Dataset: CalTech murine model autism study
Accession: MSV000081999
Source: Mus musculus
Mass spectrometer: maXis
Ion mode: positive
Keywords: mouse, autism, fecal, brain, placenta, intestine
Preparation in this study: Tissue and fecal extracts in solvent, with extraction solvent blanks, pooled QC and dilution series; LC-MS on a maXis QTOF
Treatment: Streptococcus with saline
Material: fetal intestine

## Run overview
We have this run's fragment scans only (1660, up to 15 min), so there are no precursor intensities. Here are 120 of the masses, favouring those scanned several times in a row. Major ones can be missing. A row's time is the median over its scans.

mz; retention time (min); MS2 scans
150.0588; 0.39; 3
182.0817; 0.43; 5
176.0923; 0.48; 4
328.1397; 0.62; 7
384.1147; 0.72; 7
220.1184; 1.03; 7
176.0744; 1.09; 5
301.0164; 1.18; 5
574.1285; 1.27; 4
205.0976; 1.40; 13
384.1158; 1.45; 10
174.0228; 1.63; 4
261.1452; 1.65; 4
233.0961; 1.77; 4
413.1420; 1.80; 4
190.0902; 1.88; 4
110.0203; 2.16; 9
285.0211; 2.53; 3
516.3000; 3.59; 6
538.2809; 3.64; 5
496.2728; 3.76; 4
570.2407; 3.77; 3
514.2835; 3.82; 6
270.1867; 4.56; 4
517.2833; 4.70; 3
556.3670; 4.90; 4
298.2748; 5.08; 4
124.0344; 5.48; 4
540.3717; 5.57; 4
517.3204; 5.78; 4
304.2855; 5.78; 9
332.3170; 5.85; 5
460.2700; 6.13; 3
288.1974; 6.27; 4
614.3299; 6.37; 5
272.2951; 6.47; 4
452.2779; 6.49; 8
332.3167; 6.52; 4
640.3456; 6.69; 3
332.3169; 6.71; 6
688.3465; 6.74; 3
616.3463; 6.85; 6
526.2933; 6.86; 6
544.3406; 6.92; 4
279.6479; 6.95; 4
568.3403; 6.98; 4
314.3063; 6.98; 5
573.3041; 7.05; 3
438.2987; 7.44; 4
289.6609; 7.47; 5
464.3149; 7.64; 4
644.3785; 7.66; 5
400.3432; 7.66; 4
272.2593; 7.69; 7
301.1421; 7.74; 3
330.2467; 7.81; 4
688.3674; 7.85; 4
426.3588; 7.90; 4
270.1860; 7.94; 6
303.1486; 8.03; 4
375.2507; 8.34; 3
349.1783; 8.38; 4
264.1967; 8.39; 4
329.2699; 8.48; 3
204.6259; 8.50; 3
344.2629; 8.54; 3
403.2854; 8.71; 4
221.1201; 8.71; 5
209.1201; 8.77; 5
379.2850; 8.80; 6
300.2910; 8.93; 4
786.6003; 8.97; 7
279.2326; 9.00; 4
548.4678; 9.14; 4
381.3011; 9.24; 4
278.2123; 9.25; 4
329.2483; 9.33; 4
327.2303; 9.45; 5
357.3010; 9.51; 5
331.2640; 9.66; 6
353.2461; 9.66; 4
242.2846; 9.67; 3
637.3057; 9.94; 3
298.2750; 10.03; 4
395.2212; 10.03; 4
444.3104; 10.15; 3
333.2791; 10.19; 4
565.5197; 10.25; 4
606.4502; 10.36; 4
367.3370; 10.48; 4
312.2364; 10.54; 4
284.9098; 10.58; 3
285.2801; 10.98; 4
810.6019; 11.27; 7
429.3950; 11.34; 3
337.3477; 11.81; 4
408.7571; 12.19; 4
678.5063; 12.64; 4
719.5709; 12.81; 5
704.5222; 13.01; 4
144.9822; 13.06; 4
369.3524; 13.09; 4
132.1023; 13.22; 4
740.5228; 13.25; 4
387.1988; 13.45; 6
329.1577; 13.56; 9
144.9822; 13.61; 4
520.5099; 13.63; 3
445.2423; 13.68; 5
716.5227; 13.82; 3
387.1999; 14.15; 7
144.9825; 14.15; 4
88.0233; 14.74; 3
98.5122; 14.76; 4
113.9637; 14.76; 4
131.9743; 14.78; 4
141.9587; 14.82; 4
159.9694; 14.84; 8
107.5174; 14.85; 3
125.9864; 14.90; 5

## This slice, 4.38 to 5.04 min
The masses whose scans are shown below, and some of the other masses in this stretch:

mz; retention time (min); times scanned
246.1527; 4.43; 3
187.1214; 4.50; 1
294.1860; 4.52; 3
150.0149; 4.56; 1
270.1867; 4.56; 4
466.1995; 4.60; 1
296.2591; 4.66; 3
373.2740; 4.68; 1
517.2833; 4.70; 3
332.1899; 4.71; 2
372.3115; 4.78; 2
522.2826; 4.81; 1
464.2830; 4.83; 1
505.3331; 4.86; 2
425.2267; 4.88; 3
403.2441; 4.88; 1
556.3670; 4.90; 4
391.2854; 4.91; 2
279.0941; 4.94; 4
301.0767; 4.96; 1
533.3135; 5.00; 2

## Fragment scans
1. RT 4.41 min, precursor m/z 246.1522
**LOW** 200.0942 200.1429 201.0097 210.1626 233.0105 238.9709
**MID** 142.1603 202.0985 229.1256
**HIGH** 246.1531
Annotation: Composition C12H24NO2S+; not identified further. A better scan would help confirm this.

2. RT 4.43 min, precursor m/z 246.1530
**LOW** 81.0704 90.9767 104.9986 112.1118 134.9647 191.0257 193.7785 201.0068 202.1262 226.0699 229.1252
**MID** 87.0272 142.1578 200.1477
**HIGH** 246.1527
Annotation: Tentative composition C12H24NO2S+.

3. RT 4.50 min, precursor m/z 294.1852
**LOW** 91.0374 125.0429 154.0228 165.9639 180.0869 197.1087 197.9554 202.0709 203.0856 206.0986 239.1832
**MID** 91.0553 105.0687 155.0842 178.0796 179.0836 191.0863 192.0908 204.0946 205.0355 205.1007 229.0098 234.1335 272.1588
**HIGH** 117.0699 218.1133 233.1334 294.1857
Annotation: Composition C20H24NO+; not identified further. (p = 0.98). Likely class: Dibenzocycloheptenes. A better scan would help confirm this.
Peak assignments:
  294.1857 = precursor
  233.1334 = C18H17+
  205.1007 = C16H13+
  204.0946 = C16H12+•
  191.0863 = C15H11+
  117.0699 = C9H9+
  91.0553 = C7H7+

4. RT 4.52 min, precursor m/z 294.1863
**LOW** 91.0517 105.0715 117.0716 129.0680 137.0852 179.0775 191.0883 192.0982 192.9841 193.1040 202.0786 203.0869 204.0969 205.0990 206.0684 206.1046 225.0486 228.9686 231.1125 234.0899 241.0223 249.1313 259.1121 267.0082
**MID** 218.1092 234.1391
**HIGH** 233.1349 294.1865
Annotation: Tentative composition C20H24NO+.

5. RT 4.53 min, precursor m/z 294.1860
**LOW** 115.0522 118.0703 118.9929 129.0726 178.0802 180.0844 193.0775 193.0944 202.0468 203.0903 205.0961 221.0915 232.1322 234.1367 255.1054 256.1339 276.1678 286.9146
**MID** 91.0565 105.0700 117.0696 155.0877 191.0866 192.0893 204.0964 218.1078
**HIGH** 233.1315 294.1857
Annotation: Tentative composition C20H24NO+. A better scan would help confirm this.

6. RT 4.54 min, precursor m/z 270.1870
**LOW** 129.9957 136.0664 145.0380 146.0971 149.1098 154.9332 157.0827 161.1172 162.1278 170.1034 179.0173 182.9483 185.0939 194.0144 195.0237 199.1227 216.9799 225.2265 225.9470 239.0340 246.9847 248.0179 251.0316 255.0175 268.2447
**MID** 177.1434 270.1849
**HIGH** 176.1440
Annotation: C18H24NO+; most likely C18H23NO as [M+H]+. No structure assigned. A better scan would help confirm this. (p = 0.72).
Peak assignments:
  270.1849 = precursor
  176.1440 = C12H18N+
  162.1278 = C11H16N+
  146.0971 = C10H12N+

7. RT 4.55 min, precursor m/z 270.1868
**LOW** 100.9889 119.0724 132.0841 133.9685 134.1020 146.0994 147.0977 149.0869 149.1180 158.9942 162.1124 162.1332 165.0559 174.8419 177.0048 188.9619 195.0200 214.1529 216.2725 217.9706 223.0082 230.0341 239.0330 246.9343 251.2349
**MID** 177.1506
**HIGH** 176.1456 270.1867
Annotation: Tentative composition C18H24NO+. A better scan would help confirm this. Much of the strong signal is not assigned to this ion.

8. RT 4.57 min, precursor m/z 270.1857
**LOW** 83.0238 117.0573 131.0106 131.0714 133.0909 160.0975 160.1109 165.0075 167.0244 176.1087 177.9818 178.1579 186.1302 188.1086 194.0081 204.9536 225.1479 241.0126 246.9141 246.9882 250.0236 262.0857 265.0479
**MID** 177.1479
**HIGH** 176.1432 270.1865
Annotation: C18H24NO+; most likely C18H23NO as [M+H]+. No structure assigned. (p = 0.78).
Peak assignments:
  270.1865 = precursor
  176.1432 = C12H18N+

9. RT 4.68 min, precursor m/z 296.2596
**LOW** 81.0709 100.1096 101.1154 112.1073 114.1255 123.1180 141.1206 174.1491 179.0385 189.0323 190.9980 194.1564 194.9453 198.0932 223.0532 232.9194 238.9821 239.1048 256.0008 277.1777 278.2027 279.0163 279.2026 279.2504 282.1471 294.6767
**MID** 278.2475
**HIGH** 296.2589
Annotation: Tentative composition C18H34NO2+.

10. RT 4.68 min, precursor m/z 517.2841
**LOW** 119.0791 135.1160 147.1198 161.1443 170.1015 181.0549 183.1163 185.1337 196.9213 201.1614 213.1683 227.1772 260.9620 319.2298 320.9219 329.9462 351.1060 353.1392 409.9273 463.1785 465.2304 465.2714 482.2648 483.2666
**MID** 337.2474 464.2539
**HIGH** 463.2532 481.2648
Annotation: C26H45O8S+; most likely C26H44O8S as [M+H]+. No structure assigned. (p = 0.76).
Peak assignments:
  481.2648 = C26H41O6S+
  463.2532 = C26H39O5S+
  213.1683 = C13H25S+
  185.1337 = C14H17+
  183.1163 = C14H15+
  147.1198 = C8H19S+
Ranked candidates for C26H44O8S [M+H]+:
  CC(CCC(=O)OCCS(=O)(=O)O)C1CCC2C3C(O)CC4CC(O)CCC4(C)C3CC(O)C12C (0.14)
  other (0.86)

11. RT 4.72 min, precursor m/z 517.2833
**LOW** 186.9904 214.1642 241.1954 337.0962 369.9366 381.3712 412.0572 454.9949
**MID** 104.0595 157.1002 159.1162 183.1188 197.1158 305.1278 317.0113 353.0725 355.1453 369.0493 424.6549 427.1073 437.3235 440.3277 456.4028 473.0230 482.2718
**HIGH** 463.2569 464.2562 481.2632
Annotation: Composition C26H45O8S+; not identified further. A better scan would help confirm this.

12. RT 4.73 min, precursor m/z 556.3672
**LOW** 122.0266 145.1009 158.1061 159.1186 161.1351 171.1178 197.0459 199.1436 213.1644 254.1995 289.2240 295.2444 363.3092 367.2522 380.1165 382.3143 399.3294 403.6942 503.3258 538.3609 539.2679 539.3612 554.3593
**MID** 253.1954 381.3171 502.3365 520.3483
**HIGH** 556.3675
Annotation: Tentative composition C30H54NO6S+. (p = 0.76).
Peak assignments:
  556.3675 = precursor
  520.3483 = C30H50NO4S+
  502.3365 = C30H48NO3S+
  399.3294 = C24H47O2S+
  382.3143 = C23H44NOS+
  381.3171 = C27H41O+
  367.2522 = C18H39O5S+
  363.3092 = C24H43S+
  253.1954 = C19H25+
  213.1644 = C16H21+
  197.0459 = C9H9O5+
  171.1178 = C13H15+
  145.1009 = C11H13+
  122.0266 = C3H8NO2S+

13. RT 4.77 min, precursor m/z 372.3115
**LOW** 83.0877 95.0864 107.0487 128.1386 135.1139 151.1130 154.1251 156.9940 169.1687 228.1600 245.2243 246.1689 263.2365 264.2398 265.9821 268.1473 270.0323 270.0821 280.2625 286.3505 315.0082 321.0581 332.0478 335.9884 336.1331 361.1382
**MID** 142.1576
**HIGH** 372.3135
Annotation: Tentative composition C21H42NO4+.

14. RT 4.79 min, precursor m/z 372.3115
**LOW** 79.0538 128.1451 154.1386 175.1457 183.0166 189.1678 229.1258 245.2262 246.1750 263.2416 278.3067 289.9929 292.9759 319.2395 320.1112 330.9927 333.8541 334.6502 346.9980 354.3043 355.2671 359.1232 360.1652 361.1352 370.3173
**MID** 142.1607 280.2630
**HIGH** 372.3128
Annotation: Tentative composition C21H42NO4+.

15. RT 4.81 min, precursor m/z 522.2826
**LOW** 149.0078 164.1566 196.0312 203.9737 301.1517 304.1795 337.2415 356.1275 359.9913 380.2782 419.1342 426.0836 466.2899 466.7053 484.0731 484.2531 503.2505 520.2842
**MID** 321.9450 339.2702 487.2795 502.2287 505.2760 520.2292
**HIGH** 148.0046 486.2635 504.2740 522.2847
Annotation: Tentative composition C29H41NNaO6+.

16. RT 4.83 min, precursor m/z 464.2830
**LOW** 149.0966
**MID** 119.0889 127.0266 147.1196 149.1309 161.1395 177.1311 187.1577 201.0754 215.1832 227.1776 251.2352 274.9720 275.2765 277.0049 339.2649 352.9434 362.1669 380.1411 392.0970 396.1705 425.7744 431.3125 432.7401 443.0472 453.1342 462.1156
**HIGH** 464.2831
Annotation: Tentative composition C26H42NO4S+. A better scan would help confirm this.

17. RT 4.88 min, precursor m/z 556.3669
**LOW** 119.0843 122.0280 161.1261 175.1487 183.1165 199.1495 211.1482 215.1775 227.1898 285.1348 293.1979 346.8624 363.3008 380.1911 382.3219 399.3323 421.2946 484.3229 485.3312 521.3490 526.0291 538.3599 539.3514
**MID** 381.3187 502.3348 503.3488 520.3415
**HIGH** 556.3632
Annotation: Precursor loses 3 H2O to 502.3348.

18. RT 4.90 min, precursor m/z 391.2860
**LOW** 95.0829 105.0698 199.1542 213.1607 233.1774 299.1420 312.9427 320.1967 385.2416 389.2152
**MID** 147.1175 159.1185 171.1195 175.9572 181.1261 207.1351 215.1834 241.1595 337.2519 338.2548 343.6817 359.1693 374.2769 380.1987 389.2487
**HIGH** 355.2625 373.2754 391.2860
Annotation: Composition C24H39O4+; not identified further.

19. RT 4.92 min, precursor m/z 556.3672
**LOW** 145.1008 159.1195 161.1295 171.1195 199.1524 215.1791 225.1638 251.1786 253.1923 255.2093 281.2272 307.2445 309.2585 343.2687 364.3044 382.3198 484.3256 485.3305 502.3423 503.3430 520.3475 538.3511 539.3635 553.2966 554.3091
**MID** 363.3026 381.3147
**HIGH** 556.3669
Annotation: Tentative composition C30H54NO6S+. A better scan would help confirm this.

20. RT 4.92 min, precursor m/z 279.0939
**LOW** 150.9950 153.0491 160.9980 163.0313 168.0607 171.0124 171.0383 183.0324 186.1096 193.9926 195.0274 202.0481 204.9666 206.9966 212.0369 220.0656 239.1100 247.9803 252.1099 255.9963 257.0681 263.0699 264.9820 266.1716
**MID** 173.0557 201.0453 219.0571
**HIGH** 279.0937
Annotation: Tentative composition C18H16OP+.

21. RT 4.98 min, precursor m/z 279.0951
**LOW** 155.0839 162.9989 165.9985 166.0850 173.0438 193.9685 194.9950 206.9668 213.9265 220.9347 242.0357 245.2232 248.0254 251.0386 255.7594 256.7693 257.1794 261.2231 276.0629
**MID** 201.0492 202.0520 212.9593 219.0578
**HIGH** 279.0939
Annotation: Tentative composition C18H16OP+. A better scan would help confirm this.

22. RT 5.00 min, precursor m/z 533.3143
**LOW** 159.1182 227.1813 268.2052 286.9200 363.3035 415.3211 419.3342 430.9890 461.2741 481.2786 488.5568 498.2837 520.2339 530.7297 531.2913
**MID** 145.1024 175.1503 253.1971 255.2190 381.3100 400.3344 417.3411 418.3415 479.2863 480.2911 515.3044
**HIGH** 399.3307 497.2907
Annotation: C27H49O8S+; most likely C27H48O8S as [M+H]+. No structure assigned.

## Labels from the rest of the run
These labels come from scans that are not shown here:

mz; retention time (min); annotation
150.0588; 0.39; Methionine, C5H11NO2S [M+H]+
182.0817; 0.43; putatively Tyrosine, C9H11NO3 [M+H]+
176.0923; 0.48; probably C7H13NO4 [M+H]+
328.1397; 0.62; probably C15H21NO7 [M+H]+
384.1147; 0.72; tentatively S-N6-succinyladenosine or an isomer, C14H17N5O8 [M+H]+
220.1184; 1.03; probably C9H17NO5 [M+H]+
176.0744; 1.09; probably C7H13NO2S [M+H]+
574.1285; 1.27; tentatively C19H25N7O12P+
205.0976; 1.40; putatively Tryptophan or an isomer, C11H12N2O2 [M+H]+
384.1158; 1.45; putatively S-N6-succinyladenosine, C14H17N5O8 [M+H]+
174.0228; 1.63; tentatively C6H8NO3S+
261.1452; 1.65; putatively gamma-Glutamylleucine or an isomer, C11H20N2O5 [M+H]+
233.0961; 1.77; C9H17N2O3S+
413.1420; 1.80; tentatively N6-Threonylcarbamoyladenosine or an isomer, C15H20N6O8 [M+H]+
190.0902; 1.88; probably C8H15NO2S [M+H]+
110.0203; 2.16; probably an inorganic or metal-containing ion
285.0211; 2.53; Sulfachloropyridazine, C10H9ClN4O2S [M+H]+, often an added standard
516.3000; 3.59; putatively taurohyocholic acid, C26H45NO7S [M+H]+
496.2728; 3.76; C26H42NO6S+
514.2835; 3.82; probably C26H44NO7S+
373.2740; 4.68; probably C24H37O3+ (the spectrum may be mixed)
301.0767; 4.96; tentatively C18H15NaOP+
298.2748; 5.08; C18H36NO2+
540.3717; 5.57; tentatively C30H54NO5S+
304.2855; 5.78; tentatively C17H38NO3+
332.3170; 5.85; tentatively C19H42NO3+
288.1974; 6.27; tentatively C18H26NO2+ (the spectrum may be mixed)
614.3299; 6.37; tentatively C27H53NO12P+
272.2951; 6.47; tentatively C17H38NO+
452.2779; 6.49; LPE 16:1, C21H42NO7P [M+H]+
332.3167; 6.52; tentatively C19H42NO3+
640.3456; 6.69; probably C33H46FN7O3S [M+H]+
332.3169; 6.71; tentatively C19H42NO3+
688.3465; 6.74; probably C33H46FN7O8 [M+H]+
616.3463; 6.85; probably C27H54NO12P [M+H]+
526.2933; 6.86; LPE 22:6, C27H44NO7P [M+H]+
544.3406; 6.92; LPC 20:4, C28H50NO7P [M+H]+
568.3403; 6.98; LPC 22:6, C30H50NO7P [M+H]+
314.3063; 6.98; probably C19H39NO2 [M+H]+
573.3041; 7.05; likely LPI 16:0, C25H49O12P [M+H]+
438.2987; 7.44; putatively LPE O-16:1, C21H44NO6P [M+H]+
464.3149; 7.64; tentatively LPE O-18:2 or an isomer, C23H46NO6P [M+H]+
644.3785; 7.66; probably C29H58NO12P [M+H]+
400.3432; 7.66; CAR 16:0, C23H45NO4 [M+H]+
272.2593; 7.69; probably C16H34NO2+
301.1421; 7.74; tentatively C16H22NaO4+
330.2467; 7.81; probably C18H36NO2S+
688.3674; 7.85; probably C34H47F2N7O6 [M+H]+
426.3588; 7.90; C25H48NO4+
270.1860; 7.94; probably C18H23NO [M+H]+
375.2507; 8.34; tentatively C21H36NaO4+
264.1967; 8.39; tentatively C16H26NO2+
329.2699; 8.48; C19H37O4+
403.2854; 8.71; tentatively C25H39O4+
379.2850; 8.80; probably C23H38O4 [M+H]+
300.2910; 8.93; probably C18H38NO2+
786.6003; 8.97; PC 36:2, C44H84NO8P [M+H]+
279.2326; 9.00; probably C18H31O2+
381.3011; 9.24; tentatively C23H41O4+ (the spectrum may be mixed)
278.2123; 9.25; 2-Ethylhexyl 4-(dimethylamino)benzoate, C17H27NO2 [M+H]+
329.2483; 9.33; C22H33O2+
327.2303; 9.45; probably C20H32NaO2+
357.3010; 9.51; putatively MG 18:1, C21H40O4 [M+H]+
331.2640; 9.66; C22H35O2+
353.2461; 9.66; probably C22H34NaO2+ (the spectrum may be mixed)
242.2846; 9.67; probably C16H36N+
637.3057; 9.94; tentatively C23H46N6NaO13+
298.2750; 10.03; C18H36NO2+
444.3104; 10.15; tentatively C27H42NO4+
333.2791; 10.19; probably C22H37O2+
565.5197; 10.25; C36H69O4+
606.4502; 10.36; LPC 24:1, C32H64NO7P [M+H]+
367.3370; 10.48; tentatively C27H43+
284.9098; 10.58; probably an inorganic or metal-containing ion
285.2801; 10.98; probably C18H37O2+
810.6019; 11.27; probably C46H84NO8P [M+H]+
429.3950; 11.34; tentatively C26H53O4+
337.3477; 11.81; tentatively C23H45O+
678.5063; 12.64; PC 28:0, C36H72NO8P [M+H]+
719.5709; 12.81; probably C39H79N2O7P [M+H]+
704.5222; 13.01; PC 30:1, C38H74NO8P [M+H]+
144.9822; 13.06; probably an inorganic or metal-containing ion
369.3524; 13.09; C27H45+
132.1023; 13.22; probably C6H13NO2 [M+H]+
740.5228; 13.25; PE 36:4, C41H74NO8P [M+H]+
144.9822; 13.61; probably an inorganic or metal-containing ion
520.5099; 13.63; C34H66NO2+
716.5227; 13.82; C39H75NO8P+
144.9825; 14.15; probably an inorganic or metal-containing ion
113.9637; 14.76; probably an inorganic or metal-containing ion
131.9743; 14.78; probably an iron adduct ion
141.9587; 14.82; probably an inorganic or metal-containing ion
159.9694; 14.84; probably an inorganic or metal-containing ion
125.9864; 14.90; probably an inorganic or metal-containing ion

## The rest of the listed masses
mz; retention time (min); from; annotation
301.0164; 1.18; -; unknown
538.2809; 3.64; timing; probably [M+Na]+ of the molecule that gives 516.3000 (putatively taurohyocholic acid)
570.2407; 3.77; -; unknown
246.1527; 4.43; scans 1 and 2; probably C12H24NO2S+
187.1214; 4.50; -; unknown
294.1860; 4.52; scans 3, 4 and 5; probably C20H24NO+
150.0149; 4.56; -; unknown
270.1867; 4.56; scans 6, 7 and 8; probably C18H23NO [M+H]+
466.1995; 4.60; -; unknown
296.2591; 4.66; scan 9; tentatively C18H34NO2+
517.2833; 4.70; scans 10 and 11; probably C26H44O8S [M+H]+
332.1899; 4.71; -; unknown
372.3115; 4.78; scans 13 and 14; tentatively C21H42NO4+
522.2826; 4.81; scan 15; tentatively C29H41NNaO6+
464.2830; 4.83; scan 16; tentatively C26H42NO4S+
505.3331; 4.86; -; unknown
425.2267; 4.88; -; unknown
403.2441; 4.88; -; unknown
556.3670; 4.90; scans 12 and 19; tentatively C30H54NO6S+
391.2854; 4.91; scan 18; probably C24H39O4+
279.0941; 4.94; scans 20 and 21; tentatively C18H16OP+
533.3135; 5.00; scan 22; probably C27H48O8S [M+H]+
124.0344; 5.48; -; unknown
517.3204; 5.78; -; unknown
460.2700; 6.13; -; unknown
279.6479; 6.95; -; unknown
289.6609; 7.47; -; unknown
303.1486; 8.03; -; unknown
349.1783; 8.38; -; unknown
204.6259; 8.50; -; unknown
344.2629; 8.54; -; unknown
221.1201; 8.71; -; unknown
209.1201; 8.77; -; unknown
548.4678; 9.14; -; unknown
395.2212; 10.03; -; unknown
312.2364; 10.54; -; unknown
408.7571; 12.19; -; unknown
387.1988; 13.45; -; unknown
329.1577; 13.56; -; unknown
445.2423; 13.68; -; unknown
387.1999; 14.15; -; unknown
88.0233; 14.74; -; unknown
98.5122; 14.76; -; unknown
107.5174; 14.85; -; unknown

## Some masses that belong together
- At 3.59 min, 2 masses probably come from one molecule, putatively taurohyocholic acid (C26H45NO7S): 516.3000 [M+H]+ and 538.2809 [M+Na]+.